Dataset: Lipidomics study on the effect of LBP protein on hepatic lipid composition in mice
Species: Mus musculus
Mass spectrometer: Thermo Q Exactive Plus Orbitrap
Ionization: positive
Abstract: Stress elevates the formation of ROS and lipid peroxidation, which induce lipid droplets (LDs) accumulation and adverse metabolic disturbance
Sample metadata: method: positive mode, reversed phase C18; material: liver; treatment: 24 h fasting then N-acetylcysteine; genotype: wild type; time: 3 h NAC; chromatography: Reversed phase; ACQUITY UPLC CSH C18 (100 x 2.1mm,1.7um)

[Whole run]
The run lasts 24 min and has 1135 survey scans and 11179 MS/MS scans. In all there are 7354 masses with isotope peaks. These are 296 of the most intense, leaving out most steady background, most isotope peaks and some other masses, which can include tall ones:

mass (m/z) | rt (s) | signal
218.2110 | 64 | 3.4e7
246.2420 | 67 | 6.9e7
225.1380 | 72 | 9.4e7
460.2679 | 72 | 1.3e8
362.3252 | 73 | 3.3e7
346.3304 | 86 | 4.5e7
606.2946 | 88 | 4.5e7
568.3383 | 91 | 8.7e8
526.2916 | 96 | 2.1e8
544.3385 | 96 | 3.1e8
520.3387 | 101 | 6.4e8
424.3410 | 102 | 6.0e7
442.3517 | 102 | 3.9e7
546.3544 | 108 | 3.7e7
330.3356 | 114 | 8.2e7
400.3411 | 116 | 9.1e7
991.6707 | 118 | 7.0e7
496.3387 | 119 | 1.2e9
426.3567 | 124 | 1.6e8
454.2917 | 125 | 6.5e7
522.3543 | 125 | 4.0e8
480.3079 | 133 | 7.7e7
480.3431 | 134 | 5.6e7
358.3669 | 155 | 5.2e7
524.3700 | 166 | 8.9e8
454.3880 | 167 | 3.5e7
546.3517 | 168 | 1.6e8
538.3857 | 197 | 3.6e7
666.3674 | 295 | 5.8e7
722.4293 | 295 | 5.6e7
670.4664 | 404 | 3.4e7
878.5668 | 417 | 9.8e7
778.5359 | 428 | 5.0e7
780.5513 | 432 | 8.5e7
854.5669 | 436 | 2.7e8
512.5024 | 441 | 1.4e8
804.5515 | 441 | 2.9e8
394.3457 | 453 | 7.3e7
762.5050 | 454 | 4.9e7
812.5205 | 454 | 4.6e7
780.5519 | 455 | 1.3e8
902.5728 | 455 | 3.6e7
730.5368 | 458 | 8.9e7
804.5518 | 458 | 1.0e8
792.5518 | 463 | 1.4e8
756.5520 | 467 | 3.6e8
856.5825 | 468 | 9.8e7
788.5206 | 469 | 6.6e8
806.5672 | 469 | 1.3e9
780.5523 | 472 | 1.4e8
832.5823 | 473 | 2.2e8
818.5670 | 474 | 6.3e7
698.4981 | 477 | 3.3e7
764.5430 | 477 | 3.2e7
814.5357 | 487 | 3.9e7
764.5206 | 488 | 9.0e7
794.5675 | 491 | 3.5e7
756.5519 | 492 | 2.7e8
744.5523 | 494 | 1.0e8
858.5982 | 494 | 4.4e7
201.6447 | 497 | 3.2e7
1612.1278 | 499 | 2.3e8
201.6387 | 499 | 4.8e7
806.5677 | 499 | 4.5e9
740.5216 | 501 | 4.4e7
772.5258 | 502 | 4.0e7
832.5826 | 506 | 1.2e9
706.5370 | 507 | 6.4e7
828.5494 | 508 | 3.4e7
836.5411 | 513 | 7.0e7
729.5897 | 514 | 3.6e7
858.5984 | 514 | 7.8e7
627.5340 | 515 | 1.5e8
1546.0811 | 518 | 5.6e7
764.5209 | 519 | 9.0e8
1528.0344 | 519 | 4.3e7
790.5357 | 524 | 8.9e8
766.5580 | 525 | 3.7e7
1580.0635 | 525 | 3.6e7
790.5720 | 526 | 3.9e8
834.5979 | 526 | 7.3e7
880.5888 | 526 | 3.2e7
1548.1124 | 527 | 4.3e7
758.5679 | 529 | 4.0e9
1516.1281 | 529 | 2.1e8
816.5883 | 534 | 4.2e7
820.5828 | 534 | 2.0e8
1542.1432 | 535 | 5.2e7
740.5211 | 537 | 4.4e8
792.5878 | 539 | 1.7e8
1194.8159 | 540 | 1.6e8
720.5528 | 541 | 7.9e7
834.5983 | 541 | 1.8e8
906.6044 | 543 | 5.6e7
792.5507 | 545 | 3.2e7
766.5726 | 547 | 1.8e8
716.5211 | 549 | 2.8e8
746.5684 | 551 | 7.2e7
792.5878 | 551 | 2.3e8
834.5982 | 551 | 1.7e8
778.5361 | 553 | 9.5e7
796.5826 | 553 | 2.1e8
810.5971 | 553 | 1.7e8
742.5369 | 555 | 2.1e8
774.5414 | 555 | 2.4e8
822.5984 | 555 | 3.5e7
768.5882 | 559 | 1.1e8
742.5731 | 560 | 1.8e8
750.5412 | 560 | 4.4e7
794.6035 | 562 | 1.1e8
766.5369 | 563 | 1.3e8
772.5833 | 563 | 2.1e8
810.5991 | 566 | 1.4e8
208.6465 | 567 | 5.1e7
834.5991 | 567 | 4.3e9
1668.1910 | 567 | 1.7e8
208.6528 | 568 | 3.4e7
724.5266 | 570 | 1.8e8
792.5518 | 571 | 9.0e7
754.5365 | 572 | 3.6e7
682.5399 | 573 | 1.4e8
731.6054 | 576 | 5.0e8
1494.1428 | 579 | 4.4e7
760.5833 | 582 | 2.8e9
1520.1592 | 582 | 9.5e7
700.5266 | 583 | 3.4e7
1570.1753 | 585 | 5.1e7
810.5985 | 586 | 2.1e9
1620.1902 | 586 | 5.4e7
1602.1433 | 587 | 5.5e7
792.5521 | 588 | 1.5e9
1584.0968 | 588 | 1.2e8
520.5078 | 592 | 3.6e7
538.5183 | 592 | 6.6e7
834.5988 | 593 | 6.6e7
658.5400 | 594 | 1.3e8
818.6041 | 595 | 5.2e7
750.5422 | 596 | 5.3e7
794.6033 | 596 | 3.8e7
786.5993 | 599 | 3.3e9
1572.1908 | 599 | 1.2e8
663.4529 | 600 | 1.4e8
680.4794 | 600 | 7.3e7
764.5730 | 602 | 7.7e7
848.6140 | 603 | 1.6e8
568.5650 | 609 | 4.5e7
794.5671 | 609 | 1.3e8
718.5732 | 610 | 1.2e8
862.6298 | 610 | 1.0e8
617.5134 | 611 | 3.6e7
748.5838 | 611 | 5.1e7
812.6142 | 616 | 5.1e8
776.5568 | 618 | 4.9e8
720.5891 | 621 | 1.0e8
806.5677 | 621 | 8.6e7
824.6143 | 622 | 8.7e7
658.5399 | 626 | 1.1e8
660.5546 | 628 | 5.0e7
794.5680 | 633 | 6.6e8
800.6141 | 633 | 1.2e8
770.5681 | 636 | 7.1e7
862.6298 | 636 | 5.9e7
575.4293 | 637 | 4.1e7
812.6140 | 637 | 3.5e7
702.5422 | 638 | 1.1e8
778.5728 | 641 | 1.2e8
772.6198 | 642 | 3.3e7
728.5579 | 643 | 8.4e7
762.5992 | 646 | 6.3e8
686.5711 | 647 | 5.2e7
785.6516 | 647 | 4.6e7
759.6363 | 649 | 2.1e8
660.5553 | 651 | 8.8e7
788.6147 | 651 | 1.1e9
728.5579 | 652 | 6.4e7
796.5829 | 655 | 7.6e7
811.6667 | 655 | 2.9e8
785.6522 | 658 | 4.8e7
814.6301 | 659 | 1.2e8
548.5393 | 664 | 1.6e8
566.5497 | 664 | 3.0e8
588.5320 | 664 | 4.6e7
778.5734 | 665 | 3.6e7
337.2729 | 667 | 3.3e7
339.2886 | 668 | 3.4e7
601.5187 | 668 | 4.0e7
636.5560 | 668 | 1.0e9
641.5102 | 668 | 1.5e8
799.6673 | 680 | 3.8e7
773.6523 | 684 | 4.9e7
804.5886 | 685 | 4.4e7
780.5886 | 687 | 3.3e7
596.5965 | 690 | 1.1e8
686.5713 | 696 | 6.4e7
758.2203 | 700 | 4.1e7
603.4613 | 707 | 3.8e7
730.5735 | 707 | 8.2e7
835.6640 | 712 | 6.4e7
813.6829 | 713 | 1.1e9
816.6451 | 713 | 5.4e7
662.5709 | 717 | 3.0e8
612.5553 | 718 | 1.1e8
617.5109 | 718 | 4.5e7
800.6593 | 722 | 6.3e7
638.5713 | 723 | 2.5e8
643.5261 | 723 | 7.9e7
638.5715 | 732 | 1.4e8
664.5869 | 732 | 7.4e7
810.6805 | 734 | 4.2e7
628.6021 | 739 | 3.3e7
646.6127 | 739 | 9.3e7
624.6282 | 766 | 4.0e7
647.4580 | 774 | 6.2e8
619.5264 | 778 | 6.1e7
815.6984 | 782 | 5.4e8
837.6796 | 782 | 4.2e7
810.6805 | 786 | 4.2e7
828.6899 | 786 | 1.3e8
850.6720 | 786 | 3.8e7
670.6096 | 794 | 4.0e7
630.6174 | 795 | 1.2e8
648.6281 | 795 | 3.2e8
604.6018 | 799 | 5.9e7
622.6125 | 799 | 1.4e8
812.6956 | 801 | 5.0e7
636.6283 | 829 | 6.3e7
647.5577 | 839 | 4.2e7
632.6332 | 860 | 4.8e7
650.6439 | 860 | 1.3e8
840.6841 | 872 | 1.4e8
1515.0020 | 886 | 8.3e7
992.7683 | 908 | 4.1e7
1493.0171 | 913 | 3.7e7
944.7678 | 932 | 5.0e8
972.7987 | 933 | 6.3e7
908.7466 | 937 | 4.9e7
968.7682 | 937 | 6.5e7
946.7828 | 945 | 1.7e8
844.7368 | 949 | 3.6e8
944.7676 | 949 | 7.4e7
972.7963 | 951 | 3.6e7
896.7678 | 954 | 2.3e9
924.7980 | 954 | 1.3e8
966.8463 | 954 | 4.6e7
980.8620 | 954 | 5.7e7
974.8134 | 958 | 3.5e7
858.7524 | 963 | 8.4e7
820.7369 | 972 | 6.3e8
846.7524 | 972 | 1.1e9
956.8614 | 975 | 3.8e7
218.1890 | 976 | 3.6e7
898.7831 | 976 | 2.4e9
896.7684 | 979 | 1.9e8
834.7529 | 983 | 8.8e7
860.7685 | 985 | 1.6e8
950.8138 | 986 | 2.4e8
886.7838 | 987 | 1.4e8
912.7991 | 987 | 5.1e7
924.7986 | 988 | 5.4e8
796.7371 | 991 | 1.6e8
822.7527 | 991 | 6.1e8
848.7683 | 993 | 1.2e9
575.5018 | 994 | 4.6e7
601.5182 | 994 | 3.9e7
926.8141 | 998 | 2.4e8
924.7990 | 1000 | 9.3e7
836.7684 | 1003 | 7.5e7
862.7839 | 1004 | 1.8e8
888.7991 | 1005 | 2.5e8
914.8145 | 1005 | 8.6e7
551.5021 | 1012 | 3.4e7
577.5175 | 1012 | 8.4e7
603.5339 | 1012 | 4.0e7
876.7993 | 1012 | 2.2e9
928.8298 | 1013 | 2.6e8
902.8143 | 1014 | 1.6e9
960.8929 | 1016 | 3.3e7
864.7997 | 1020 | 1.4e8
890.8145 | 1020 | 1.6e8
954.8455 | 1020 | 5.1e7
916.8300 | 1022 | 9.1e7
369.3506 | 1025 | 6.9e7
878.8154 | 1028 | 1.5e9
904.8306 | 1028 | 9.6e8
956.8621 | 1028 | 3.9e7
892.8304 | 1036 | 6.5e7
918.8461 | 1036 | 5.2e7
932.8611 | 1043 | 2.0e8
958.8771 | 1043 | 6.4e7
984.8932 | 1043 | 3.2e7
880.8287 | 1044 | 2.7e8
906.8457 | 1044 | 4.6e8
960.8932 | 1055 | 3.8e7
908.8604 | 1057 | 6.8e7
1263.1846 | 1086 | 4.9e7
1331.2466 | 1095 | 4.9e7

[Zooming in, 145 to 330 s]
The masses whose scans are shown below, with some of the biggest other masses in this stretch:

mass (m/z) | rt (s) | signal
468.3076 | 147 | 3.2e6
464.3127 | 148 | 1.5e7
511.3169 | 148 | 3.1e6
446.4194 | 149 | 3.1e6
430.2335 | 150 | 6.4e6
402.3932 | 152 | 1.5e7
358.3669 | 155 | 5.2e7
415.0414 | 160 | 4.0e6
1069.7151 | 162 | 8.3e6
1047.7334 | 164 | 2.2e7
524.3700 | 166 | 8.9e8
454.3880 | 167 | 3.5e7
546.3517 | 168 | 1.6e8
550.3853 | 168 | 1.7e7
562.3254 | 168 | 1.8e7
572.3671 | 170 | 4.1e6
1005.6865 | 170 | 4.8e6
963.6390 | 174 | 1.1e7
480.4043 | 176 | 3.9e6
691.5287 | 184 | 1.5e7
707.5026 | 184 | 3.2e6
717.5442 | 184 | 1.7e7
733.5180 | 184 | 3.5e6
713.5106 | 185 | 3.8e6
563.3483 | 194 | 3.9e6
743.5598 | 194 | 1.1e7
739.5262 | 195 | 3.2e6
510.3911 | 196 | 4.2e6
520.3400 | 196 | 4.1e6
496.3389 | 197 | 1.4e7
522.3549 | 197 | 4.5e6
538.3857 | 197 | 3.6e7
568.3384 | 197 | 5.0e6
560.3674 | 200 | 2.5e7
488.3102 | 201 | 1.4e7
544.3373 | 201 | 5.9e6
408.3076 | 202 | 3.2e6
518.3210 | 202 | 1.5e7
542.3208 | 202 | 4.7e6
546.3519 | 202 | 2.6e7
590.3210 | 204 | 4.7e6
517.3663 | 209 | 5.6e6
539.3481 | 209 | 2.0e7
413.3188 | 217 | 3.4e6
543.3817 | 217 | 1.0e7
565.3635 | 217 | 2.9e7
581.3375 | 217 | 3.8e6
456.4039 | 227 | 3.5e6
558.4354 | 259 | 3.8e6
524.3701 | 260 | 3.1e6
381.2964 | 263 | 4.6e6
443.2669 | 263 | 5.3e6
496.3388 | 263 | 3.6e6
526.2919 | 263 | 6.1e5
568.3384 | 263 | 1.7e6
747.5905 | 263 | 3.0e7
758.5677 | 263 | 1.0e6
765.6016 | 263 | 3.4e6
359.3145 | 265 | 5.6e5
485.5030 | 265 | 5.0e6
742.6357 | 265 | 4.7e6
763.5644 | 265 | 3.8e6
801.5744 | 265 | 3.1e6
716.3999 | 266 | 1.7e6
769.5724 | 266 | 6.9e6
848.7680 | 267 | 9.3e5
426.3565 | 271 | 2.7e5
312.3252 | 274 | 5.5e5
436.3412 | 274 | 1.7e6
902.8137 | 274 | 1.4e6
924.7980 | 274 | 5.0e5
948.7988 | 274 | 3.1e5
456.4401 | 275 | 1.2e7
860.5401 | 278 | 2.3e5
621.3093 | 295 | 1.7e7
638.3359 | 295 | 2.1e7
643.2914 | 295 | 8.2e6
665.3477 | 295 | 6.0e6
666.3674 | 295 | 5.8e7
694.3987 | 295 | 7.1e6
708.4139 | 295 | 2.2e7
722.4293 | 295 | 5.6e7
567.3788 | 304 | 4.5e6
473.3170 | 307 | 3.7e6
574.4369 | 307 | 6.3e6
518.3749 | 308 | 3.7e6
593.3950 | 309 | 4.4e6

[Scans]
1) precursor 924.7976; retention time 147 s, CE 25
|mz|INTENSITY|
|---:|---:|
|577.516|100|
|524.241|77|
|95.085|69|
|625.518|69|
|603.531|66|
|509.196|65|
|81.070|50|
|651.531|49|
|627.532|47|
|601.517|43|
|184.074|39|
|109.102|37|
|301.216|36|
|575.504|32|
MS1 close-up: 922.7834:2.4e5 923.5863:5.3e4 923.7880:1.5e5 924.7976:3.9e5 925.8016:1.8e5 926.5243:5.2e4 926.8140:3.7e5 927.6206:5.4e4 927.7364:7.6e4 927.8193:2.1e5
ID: Precursor ion composition C59H106NO6+; no structure assigned.
Peak assignments: 625.518 C41H69O4+; 575.504 C37H67O4+; 301.216 C20H29O2+; 109.102 C8H13+; 95.085 C7H11+; 81.070 C6H9+

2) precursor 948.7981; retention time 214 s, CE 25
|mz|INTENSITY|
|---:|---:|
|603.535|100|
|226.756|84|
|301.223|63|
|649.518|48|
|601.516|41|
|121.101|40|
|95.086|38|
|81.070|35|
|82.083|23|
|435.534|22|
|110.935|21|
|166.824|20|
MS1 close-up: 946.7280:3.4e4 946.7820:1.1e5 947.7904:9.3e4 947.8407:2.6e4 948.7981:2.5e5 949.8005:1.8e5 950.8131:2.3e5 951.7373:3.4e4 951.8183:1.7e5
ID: Level 3: TG 58:8 | C61H102O6 | [M+NH4]+. Only the total of carbons and double bonds is known.
Peak assignments: 649.518 C43H69O4+; 603.535 C39H71O4+; 121.101 C9H13+; 95.086 C7H11+; 81.070 C6H9+

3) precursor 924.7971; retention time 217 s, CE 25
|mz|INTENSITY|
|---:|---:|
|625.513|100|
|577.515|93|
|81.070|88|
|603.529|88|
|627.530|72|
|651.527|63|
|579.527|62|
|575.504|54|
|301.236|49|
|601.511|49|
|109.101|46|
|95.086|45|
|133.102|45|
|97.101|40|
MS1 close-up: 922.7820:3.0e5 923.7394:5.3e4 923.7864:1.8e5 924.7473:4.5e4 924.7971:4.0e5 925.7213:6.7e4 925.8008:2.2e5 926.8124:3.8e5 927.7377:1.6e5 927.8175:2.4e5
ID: Composition C59H106NO6+; not identified further.

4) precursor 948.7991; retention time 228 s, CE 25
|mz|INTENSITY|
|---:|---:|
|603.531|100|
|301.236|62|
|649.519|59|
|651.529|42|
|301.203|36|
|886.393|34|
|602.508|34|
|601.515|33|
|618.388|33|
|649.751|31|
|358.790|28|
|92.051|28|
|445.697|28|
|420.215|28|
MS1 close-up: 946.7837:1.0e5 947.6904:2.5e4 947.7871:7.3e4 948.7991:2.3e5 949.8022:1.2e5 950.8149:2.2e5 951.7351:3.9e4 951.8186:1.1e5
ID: Composition C61H106NO6+; not identified further.

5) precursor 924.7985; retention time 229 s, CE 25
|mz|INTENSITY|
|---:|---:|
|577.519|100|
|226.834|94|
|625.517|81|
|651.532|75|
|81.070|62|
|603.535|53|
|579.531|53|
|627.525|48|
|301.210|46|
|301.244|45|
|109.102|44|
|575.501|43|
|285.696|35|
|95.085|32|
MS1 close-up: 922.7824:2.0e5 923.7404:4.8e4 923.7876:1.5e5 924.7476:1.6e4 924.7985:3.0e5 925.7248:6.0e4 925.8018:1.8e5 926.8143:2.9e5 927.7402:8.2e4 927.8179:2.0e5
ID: Composition C59H106NO6+; not identified further.

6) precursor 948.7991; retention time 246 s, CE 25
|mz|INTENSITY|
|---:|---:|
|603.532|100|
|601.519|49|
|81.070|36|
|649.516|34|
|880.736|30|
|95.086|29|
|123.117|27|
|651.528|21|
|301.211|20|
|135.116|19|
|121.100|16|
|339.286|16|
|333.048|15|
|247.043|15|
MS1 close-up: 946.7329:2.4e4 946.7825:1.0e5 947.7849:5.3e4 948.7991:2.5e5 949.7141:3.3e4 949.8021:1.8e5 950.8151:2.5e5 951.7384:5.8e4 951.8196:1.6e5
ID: Composition C61H106NO6+; not identified further.

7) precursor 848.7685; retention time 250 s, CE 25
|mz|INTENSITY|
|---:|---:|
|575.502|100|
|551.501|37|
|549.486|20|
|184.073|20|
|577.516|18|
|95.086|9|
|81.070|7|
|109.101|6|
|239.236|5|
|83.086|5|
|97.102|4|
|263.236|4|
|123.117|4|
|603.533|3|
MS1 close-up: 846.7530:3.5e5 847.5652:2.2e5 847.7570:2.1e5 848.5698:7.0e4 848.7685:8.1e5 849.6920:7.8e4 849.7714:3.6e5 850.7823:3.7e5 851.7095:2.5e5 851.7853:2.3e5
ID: triacylglycerol; TG 50:2; C53H98O6; [M+NH4]+.
Peak assignments: 575.502 C37H67O4+; 549.486 C35H65O4+; 109.101 C8H13+; 95.086 C7H11+; 83.086 C6H11+; 81.070 C6H9+

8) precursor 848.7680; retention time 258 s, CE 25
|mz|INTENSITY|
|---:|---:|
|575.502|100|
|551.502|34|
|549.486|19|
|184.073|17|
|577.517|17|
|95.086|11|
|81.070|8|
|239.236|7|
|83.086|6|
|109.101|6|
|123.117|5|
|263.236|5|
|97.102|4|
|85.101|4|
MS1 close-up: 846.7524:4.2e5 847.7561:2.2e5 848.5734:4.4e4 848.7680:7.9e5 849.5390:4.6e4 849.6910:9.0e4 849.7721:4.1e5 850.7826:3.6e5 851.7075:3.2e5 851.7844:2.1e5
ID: [M+NH4]+ of TG 50:2, C53H98O6 (rule-based lipid annotation).
Peak assignments: 575.502 C37H67O4+; 551.502 C35H67O4+; 239.236 C16H31O+; 123.117 C9H15+; 109.101 C8H13+; 97.102 C7H13+; 95.086 C7H11+; 85.101 C6H13+; 83.086 C6H11+; 81.070 C6H9+

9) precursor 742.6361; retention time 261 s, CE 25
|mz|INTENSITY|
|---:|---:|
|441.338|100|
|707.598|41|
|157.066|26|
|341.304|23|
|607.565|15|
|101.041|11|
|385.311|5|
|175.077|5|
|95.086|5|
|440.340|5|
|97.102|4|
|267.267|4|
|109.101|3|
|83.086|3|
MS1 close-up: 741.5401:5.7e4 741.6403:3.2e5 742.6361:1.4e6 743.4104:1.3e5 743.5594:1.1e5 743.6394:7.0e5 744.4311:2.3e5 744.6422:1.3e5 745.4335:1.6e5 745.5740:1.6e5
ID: diacylglycerol; DG 18:0_26:6; C47H80O5; [M+NH4]+.
Peak assignments: 707.598 C47H79O4+ loss of H2O + NH3; 607.565 C39H75O4+ loss of C8H9NO; 441.338 C29H45O3+; 385.311 C26H41O2+; 95.086 C7H11+

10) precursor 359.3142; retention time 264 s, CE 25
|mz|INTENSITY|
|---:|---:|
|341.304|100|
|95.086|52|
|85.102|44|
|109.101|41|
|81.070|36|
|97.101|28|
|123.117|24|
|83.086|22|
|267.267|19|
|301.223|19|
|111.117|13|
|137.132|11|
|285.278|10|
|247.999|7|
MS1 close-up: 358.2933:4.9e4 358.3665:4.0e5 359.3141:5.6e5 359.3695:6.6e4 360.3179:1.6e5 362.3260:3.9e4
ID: Likely the lipid MG 18:0 (C21H42O4, [M+H]+). (p = 0.79).
Peak assignments: 137.132 C10H17+; 123.117 C9H15+; 111.117 C8H15+; 109.101 C8H13+; 97.101 C7H13+; 95.086 C7H11+; 85.102 C6H13+; 83.086 C6H11+; 81.070 C6H9+

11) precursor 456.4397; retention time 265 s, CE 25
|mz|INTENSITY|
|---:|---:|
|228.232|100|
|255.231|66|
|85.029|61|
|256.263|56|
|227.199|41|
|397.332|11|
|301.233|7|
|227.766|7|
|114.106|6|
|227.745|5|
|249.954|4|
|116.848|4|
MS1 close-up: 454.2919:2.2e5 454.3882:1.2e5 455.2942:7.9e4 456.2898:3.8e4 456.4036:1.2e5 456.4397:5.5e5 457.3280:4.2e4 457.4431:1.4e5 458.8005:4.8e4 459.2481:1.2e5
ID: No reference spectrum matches. Formula candidates: C28H58NO3+, score 0.83. The first would be C28H57NO3 as [M+H]+. Assuming C28H58NO3+: fragments: 255.231 C16H31O2+, 228.232 C14H30NO+, 85.029 C4H5O2+.

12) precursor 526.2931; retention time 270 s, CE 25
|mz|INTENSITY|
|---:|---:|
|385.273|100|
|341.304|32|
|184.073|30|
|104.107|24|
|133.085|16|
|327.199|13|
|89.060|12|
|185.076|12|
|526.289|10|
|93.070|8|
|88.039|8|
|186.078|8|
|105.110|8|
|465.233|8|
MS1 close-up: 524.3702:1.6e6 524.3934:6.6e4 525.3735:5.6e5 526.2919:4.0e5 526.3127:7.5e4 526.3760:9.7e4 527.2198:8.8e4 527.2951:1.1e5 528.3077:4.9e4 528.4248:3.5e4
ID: Best ion formula, uncertain: C27H45NO7P+.

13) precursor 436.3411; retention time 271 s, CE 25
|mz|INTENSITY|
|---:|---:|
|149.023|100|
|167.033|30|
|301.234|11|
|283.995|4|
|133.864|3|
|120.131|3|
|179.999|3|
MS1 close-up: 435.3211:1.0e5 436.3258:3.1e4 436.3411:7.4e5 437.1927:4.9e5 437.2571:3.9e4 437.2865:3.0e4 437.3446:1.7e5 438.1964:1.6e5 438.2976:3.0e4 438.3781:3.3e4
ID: Best ion formula, uncertain: C26H46NO4+. (p = 0.86).
Structure candidates for C26H42O4 [M+NH4]+, most likely first: Dinonyl phthalate, CCCCCCCCCOC(=O)c1ccccc1C(=O)OCCCCCCCCC 16%; 2-octadecoxycarbonylbenzoic acid, CCCCCCCCCCCCCCCCCCOC(=O)c1ccccc1C(=O)O 8%; Octyl decyl phthalate, CCCCCCCCCCOC(=O)c1ccccc1C(=O)OCCCCCCCC 6%; 2-(11-methylheptadecoxycarbonyl)benzoic acid, CCCCCCC(C)CCCCCCCCCCOC(=O)c1ccccc1C(=O)O 4%; bis(2-ethylheptyl) benzene-1,2-dicarboxylate, CCCCCC(CC)COC(=O)c1ccccc1C(=O)OCC(CC)CCCCC 4%; none of these 62%
Peak assignments: 149.023 C8H5O3+

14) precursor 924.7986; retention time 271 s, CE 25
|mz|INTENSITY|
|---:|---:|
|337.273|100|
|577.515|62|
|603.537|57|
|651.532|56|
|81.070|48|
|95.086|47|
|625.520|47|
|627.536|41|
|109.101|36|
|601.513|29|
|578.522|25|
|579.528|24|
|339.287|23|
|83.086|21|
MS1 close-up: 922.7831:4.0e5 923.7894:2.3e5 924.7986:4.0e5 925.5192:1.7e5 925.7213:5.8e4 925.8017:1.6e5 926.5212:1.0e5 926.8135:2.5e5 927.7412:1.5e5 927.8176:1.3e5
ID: Lipid: TG 56:6 (C59H102O6, [M+NH4]+).
Peak assignments: 627.536 C41H71O4+; 625.520 C41H69O4+; 603.537 C39H71O4+; 337.273 C21H37O3+; 109.101 C8H13+; 95.086 C7H11+; 83.086 C6H11+; 81.070 C6H9+

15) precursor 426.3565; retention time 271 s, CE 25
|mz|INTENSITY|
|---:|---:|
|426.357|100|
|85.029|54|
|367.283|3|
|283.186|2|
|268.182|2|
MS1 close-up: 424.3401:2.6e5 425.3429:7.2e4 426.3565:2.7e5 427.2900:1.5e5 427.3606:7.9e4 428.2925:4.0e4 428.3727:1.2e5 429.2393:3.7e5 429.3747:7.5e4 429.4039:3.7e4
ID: Composition C25H48NO4+; not identified further. (p = 1.00).
Peak assignments: 426.357 C25H48NO4+ precursor; 85.029 C4H5O2+

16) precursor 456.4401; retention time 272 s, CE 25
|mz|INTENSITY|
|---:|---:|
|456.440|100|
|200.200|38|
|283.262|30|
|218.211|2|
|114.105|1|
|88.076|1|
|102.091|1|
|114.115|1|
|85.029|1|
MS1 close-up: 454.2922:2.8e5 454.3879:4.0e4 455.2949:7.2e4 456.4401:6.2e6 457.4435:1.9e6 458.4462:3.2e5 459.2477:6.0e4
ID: Best ion formula, uncertain: C28H58NO3+. A better scan would help confirm this. (p = 0.70).
Peak assignments: 456.440 C28H58NO3+ precursor; 218.211 C12H28NO2+; 200.200 C12H26NO+

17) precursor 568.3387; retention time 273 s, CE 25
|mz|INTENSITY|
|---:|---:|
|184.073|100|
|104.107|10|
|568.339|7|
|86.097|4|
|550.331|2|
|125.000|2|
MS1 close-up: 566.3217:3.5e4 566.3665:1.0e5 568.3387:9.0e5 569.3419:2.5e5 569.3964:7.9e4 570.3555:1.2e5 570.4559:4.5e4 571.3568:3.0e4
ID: LPC 22:6, C30H50NO7P, [M+H]+; lysophosphatidylcholine by its class-specific fragments.
Peak assignments: 568.339 C30H51NO7P+ precursor; 184.073 C5H15NO4P+; 104.107 C5H14NO+; 86.097 C5H12N+

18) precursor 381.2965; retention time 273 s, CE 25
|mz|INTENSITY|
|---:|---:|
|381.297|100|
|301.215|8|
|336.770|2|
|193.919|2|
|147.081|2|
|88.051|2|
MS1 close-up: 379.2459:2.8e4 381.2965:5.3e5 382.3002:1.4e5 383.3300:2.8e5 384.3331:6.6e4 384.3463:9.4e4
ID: Appears at about the same time as scan 10, and together they fit one molecule, C21H42O4, as [M+H]+ there and [M+Na]+ here. That would make the ion C21H42NaO4+.

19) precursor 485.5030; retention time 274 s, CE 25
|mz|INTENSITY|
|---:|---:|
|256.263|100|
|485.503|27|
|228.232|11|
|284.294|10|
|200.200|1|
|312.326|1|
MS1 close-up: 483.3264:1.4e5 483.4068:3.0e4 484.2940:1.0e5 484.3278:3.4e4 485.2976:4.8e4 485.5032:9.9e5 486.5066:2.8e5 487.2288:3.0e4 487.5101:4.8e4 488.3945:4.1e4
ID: Formula only (level 4): C30H64N2O2, [M+H]+.
Peak assignments: 485.503 C30H65N2O2+ precursor; 284.294 C18H38NO+; 256.263 C16H34NO+; 228.232 C14H30NO+

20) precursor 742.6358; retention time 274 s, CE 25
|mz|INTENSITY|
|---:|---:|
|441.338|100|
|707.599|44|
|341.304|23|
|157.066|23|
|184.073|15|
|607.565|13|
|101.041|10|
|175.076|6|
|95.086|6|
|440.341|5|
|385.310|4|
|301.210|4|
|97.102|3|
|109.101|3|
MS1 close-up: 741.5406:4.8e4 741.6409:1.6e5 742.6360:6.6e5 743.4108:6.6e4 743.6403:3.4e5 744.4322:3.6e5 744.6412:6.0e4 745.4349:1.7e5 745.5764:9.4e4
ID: The fragments point to diacylglycerol: DG 18:0_26:6, C47H80O5, [M+NH4]+.
Peak assignments: 707.599 C47H79O4+ loss of H2O + NH3; 607.565 C39H75O4+ loss of C8H9NO; 441.338 C29H45O3+; 385.310 C26H41O2+; 175.076 C11H11O2+; 95.086 C7H11+

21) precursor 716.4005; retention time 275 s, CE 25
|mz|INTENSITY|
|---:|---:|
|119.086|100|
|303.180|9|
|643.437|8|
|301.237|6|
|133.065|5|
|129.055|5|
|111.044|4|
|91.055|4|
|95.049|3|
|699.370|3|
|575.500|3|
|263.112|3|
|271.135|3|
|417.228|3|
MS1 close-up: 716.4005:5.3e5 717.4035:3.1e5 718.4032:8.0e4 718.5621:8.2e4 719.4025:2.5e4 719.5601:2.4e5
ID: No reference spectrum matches. Formula candidates: C39H58NO11+, score 0.29; C36H62NO11S+, score 0.29. Fragments with one fitting formula: 129.055 C6H9O3+, 119.086 C9H11+.

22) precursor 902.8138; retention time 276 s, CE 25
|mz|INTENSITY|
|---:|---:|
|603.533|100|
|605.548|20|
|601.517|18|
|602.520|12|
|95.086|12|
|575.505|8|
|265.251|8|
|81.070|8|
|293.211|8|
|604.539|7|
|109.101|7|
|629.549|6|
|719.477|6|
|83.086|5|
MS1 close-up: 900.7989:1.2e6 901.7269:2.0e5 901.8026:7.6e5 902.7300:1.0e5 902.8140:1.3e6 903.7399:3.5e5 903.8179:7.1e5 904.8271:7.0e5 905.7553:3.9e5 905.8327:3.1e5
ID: [M+NH4]+ of TG 54:3, C57H104O6 (rule-based lipid annotation).
Peak assignments: 575.505 C37H67O4+; 293.211 C18H29O3+; 109.101 C8H13+; 95.086 C7H11+; 83.086 C6H11+; 81.070 C6H9+

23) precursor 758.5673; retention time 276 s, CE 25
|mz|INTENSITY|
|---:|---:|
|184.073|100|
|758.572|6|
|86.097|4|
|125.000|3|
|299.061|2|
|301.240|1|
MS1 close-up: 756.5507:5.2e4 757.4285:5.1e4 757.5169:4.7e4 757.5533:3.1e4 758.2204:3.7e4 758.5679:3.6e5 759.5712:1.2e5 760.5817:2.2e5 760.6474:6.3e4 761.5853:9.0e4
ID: Level 3: PC 34:2 | C42H80NO8P | [M+H]+.
Peak assignments: 758.572 C42H81NO8P+ precursor; 184.073 C5H15NO4P+; 86.097 C5H12N+

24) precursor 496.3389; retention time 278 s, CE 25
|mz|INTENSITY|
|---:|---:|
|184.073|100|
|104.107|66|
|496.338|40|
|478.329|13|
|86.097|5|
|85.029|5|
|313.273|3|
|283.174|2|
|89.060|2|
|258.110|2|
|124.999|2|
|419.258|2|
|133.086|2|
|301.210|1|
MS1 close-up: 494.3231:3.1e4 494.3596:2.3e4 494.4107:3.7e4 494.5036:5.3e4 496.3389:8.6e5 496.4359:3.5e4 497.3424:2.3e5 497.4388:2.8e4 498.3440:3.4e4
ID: lysophosphatidylcholine; LPC 16:0; C24H50NO7P; [M+H]+.
Peak assignments: 496.338 C24H51NO7P+ precursor; 478.329 C24H49NO6P+ loss of H2O; 184.073 C5H15NO4P+; 104.107 C5H14NO+; 86.097 C5H12N+; 85.029 C4H5O2+

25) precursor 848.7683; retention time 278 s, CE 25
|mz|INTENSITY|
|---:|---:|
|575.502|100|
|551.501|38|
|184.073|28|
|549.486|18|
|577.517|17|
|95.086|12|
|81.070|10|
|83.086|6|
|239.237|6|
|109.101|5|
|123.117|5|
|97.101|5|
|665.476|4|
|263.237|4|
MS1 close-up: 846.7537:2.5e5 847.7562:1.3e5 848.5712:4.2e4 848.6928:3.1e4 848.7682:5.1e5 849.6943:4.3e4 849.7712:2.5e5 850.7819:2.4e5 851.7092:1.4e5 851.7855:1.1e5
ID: Level 3: TG 50:2 | C53H98O6 | [M+NH4]+.
Peak assignments: 575.502 C37H67O4+; 263.237 C18H31O+; 239.237 C16H31O+; 123.117 C9H15+; 109.101 C8H13+; 97.101 C7H13+; 95.086 C7H11+; 83.086 C6H11+; 81.070 C6H9+

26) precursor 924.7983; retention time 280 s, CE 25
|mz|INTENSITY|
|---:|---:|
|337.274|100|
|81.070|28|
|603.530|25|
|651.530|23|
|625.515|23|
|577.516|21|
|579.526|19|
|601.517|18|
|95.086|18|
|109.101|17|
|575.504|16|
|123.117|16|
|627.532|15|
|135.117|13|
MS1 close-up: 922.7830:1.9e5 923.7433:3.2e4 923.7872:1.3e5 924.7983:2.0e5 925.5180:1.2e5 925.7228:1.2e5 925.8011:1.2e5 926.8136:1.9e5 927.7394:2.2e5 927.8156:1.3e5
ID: Best ion formula, uncertain: C59H106NO6+.
Peak assignments: 575.504 C37H67O4+; 337.274 C21H37O3+; 135.117 C10H15+; 123.117 C9H15+; 109.101 C8H13+; 95.086 C7H11+; 81.070 C6H9+

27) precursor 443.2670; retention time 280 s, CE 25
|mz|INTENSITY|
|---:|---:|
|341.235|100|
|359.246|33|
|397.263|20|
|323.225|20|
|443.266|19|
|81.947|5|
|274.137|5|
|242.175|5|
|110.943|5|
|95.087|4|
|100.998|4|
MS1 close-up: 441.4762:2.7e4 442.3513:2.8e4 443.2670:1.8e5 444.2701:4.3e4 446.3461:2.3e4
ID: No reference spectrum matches. Formula candidates: C22H40N2O5P+, score 0.08. Mass differences fit CH2O2 to 397.263.

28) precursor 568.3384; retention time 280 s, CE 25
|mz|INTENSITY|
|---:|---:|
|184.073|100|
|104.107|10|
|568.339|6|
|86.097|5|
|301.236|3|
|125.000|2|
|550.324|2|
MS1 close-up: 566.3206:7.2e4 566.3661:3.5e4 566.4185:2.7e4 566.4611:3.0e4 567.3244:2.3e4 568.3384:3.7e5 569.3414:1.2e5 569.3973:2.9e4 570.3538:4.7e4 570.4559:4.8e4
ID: LPC 22:6, C30H50NO7P, [M+H]+; lysophosphatidylcholine by its class-specific fragments.
Peak assignments: 568.339 C30H51NO7P+ precursor; 184.073 C5H15NO4P+; 104.107 C5H14NO+; 86.097 C5H12N+

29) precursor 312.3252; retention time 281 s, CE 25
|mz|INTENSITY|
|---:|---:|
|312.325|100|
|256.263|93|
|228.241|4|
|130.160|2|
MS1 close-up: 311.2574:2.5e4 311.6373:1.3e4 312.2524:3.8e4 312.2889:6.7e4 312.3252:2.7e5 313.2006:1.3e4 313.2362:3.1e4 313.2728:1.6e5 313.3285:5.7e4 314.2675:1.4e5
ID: Composition C20H42NO+; not identified further. (p = 0.98).
Structure candidates for C20H41NO [M+H]+, most likely first: N-tert-butylhexadecanamide, CCCCCCCCCCCCCCCC(=O)NC(C)(C)C 22%; Palmitamide, N-isobutyl-, CCCCCCCCCCCCCCCC(=O)NCC(C)C 6%; N-butylhexadecanamide, CCCCCCCCCCCCCCCC(=O)NCCCC 4%; none of these 68%
Peak assignments: 312.325 C20H42NO+ precursor; 256.263 C16H34NO+ loss of C4H8

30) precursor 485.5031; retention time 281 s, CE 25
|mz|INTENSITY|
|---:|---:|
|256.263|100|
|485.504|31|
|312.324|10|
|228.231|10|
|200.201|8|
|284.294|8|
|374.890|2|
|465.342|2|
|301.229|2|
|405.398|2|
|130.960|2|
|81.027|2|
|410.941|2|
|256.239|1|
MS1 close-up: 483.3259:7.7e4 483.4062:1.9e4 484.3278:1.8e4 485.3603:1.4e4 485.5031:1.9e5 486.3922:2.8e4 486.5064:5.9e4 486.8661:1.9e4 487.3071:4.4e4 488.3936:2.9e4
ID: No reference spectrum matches. Formula candidates: C30H65N2O2+, score 0.57. The first would be C30H64N2O2 as [M+H]+. Assuming C30H65N2O2+: fragments: 256.263 C16H34NO+, 200.201 C12H26NO+.

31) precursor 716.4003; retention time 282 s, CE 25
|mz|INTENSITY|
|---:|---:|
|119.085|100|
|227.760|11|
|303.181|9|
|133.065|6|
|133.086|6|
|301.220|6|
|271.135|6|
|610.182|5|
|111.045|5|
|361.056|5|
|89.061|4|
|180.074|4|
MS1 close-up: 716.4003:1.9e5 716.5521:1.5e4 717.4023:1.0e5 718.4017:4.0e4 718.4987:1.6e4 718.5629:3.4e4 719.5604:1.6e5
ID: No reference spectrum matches. No formula scored well. Fragments with one fitting formula: 133.086 C6H13O3+, 119.085 C9H11+.

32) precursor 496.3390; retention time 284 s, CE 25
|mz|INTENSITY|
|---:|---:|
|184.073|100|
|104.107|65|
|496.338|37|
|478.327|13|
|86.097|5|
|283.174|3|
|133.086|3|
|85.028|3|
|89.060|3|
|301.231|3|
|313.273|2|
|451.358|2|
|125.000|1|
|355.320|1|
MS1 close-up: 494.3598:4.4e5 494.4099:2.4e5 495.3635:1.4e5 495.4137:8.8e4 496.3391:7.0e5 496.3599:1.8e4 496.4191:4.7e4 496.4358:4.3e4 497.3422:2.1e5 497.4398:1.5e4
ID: Lipid: LPC 16:0 (C24H50NO7P, [M+H]+).
Peak assignments: 496.338 C24H51NO7P+ precursor; 184.073 C5H15NO4P+; 104.107 C5H14NO+; 86.097 C5H12N+

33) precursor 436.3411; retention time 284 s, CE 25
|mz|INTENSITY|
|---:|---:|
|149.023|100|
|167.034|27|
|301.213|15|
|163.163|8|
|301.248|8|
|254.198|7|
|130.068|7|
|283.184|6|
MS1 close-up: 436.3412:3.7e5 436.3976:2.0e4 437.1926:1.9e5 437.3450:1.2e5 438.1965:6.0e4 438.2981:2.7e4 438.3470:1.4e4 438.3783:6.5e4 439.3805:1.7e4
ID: Best ion formula, uncertain: C26H46NO4+. (p = 0.85).
Structure candidates for C26H42O4 [M+NH4]+, most likely first: Dinonyl phthalate, CCCCCCCCCOC(=O)c1ccccc1C(=O)OCCCCCCCCC 16%; 2-octadecoxycarbonylbenzoic acid, CCCCCCCCCCCCCCCCCCOC(=O)c1ccccc1C(=O)O 7%; Octyl decyl phthalate, CCCCCCCCCCOC(=O)c1ccccc1C(=O)OCCCCCCCC 7%; bis(2-ethylheptyl) benzene-1,2-dicarboxylate, CCCCCC(CC)COC(=O)c1ccccc1C(=O)OCC(CC)CCCCC 5%; 2-(11-methylheptadecoxycarbonyl)benzoic acid, CCCCCCC(C)CCCCCCCCCCOC(=O)c1ccccc1C(=O)O 4%; none of these 61%
Peak assignments: 167.034 C8H7O4+; 149.023 C8H5O3+

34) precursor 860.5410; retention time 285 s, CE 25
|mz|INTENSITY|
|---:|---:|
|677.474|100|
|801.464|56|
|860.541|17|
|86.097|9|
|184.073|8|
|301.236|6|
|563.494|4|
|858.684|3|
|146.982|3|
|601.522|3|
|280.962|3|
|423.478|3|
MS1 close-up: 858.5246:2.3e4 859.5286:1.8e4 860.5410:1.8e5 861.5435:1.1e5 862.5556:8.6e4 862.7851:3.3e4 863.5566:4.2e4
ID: Likely the lipid PC 38:6;O2 (C46H80NO10P, [M+Na]+). (p = 0.74).
Peak assignments: 860.541 C46H80NNaO10P+ precursor; 86.097 C5H12N+

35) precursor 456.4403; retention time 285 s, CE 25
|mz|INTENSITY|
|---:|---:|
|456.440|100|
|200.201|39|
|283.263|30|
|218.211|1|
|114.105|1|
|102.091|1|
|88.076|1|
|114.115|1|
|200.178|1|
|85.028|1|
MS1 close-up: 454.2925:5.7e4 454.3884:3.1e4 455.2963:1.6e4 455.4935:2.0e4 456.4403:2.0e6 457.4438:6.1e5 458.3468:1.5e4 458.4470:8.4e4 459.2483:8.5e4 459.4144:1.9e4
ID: Best ion formula, uncertain: C28H58NO3+. A better scan would help confirm this. (p = 0.90).
Peak assignments: 456.440 C28H58NO3+ precursor; 283.263 C18H35O2+ loss of C10H23NO; 200.201 C12H26NO+

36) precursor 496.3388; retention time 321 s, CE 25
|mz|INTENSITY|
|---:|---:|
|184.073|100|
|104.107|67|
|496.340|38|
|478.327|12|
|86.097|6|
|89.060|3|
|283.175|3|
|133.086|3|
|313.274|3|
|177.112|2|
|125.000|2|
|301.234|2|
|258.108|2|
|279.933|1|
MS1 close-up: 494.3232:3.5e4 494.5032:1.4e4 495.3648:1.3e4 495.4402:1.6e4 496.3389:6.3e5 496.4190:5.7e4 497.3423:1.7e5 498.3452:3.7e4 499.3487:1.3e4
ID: Lipid: LPC 16:0 (C24H50NO7P, [M+H]+).
Peak assignments: 496.340 C24H51NO7P+ precursor; 184.073 C5H15NO4P+; 104.107 C5H14NO+; 86.097 C5H12N+

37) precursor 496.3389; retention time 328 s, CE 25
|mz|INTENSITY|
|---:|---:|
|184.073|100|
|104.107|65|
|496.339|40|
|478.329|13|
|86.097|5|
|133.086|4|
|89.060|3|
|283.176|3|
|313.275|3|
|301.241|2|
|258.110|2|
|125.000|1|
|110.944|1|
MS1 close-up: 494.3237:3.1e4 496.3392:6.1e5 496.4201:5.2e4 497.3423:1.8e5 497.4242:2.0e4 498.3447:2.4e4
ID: Fragments are those of a lysophosphatidylcholine. Mass fits LPC 16:0, C24H50NO7P, as [M+H]+.
Peak assignments: 496.339 C24H51NO7P+ precursor; 478.329 C24H49NO6P+ loss of H2O; 184.073 C5H15NO4P+; 104.107 C5H14NO+; 86.097 C5H12N+

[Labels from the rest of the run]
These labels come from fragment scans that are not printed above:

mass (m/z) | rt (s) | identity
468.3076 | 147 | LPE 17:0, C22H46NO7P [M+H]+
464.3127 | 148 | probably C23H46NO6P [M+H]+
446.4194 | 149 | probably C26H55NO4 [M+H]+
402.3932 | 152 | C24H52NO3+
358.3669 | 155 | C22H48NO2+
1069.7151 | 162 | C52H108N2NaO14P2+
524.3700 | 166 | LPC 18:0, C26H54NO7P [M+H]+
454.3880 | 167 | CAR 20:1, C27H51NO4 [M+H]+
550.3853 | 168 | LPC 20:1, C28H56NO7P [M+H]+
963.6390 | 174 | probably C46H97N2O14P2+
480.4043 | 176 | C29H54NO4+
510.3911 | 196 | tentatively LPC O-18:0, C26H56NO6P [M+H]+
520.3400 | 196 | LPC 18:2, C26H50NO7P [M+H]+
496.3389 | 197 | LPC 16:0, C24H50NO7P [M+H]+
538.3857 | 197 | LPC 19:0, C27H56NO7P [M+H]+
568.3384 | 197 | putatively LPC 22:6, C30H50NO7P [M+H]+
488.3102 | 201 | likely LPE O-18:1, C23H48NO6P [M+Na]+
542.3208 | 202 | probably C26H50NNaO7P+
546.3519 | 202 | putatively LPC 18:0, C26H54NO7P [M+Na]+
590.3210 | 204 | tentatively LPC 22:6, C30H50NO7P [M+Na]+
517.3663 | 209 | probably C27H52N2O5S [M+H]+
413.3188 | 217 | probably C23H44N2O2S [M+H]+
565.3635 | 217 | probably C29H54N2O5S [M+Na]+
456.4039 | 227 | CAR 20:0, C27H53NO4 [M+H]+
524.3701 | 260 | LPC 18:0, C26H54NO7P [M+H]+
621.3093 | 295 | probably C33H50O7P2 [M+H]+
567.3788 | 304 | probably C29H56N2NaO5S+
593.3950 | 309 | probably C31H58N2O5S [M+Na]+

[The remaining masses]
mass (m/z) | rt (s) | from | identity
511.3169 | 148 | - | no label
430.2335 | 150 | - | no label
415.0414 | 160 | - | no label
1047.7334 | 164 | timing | probably [2M+H]+ of the molecule that gives 524.3700 (LPC 18:0)
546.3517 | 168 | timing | probably [M+Na]+ of the molecule that gives 524.3700 (LPC 18:0)
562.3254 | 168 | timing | probably [M+K]+ of the molecule that gives 524.3700 (LPC 18:0)
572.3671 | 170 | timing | probably [M+Na]+ of the molecule that gives 550.3853 (LPC 20:1)
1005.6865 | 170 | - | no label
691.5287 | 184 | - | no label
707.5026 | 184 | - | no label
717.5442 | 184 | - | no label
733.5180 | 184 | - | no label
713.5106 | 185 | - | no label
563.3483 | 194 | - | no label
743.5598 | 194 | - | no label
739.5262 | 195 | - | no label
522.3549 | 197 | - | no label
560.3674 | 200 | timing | probably [M+Na]+ of the molecule that gives 538.3857 (LPC 19:0)
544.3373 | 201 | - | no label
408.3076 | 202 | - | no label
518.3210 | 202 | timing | probably [M+Na]+ of the molecule that gives 496.3389 (LPC 16:0)
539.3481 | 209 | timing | probably [M+Na]+ of the molecule that gives 517.3663 (C27H52N2O5S)
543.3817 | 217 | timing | probably [M+H]+ of the molecule that gives 565.3635 (C29H54N2O5S)
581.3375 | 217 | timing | probably [M+K]+ of the molecule that gives 565.3635 (C29H54N2O5S)
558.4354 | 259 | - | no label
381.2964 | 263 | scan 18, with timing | probably [M+Na]+ of the molecule that gives 359.3145 (likely MG 18:0)
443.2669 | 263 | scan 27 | no label
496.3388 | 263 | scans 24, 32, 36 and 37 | LPC 16:0, C24H50NO7P [M+H]+
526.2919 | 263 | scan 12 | tentatively C27H45NO7P+
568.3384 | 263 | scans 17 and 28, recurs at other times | LPC 22:6, C30H50NO7P [M+H]+ (perhaps background, or a peak's tail)
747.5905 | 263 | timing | probably [M+Na]+ of the molecule that gives 742.6357 (DG 18:0_26:6)
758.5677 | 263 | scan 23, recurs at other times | PC 34:2, C42H80NO8P [M+H]+ (perhaps background, or a peak's tail)
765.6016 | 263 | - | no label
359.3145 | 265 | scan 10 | likely MG 18:0, C21H42O4 [M+H]+
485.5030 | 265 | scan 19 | probably C30H64N2O2 [M+H]+
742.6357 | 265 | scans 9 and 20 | DG 18:0_26:6, C47H80O5 [M+NH4]+
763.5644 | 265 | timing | probably [M+K]+ of the molecule that gives 742.6357 (DG 18:0_26:6)
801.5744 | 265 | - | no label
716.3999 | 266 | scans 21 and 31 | no label
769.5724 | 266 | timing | probably [M+2Na-H]+ of the molecule that gives 742.6357 (DG 18:0_26:6)
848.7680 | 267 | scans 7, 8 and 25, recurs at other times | TG 50:2, C53H98O6 [M+NH4]+ (perhaps background, or a peak's tail)
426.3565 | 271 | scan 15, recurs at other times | C25H48NO4+ (perhaps background, or a peak's tail)
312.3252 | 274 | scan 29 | C20H42NO+
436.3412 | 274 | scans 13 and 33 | tentatively C26H46NO4+
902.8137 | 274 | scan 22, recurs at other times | TG 54:3, C57H104O6 [M+NH4]+ (perhaps background, or a peak's tail)
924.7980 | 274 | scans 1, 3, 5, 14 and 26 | TG 56:6, C59H102O6 [M+NH4]+
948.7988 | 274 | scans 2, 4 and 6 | TG 58:8, C61H102O6 [M+NH4]+
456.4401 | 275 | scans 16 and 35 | tentatively C28H58NO3+
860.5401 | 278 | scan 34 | likely PC 38:6;O2, C46H80NO10P [M+Na]+
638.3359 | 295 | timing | probably [M+NH4]+ of the molecule that gives 621.3093 (C33H50O7P2)
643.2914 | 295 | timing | probably [M+Na]+ of the molecule that gives 621.3093 (C33H50O7P2)
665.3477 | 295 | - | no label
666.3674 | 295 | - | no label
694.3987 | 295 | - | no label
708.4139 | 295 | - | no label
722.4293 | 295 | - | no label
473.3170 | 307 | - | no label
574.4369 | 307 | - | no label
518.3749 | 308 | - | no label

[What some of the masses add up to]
- At 166 s, 4 masses probably come from one molecule, LPC 18:0 (C26H54NO7P): 524.3700 [M+H]+, 546.3517 [M+Na]+, 562.3254 [M+K]+ and 1047.7334 [2M+H]+.
- At 168 s, 2 masses probably come from one molecule, LPC 20:1 (C28H56NO7P): 550.3853 [M+H]+ and 572.3671 [M+Na]+.
- At 197 s, 2 masses probably come from one molecule, LPC 19:0 (C27H56NO7P): 538.3857 [M+H]+ and 560.3674 [M+Na]+.
- At 197 s, 2 masses probably come from one molecule, LPC 16:0 (C24H50NO7P): 496.3389 [M+H]+ and 518.3210 [M+Na]+.
- At 209 s, 2 masses probably come from one molecule, C27H52N2O5S: 517.3663 [M+H]+ and 539.3481 [M+Na]+.
- At 217 s, 3 masses probably come from one molecule, C29H54N2O5S: 565.3635 [M+Na]+, 543.3817 [M+H]+ and 581.3375 [M+K]+.
- At 265 s, 4 masses probably come from one molecule, DG 18:0_26:6 (C47H80O5): 742.6357 [M+NH4]+, 747.5905 [M+Na]+, 763.5644 [M+K]+ and 769.5724 [M+2Na-H]+.
- At 265 s, 2 masses probably come from one molecule, likely MG 18:0 (C21H42O4): 359.3145 [M+H]+ and 381.2964 [M+Na]+.
- At 295 s, 3 masses probably come from one molecule, C33H50O7P2: 621.3093 [M+H]+, 643.2914 [M+Na]+ and 638.3359 [M+NH4]+.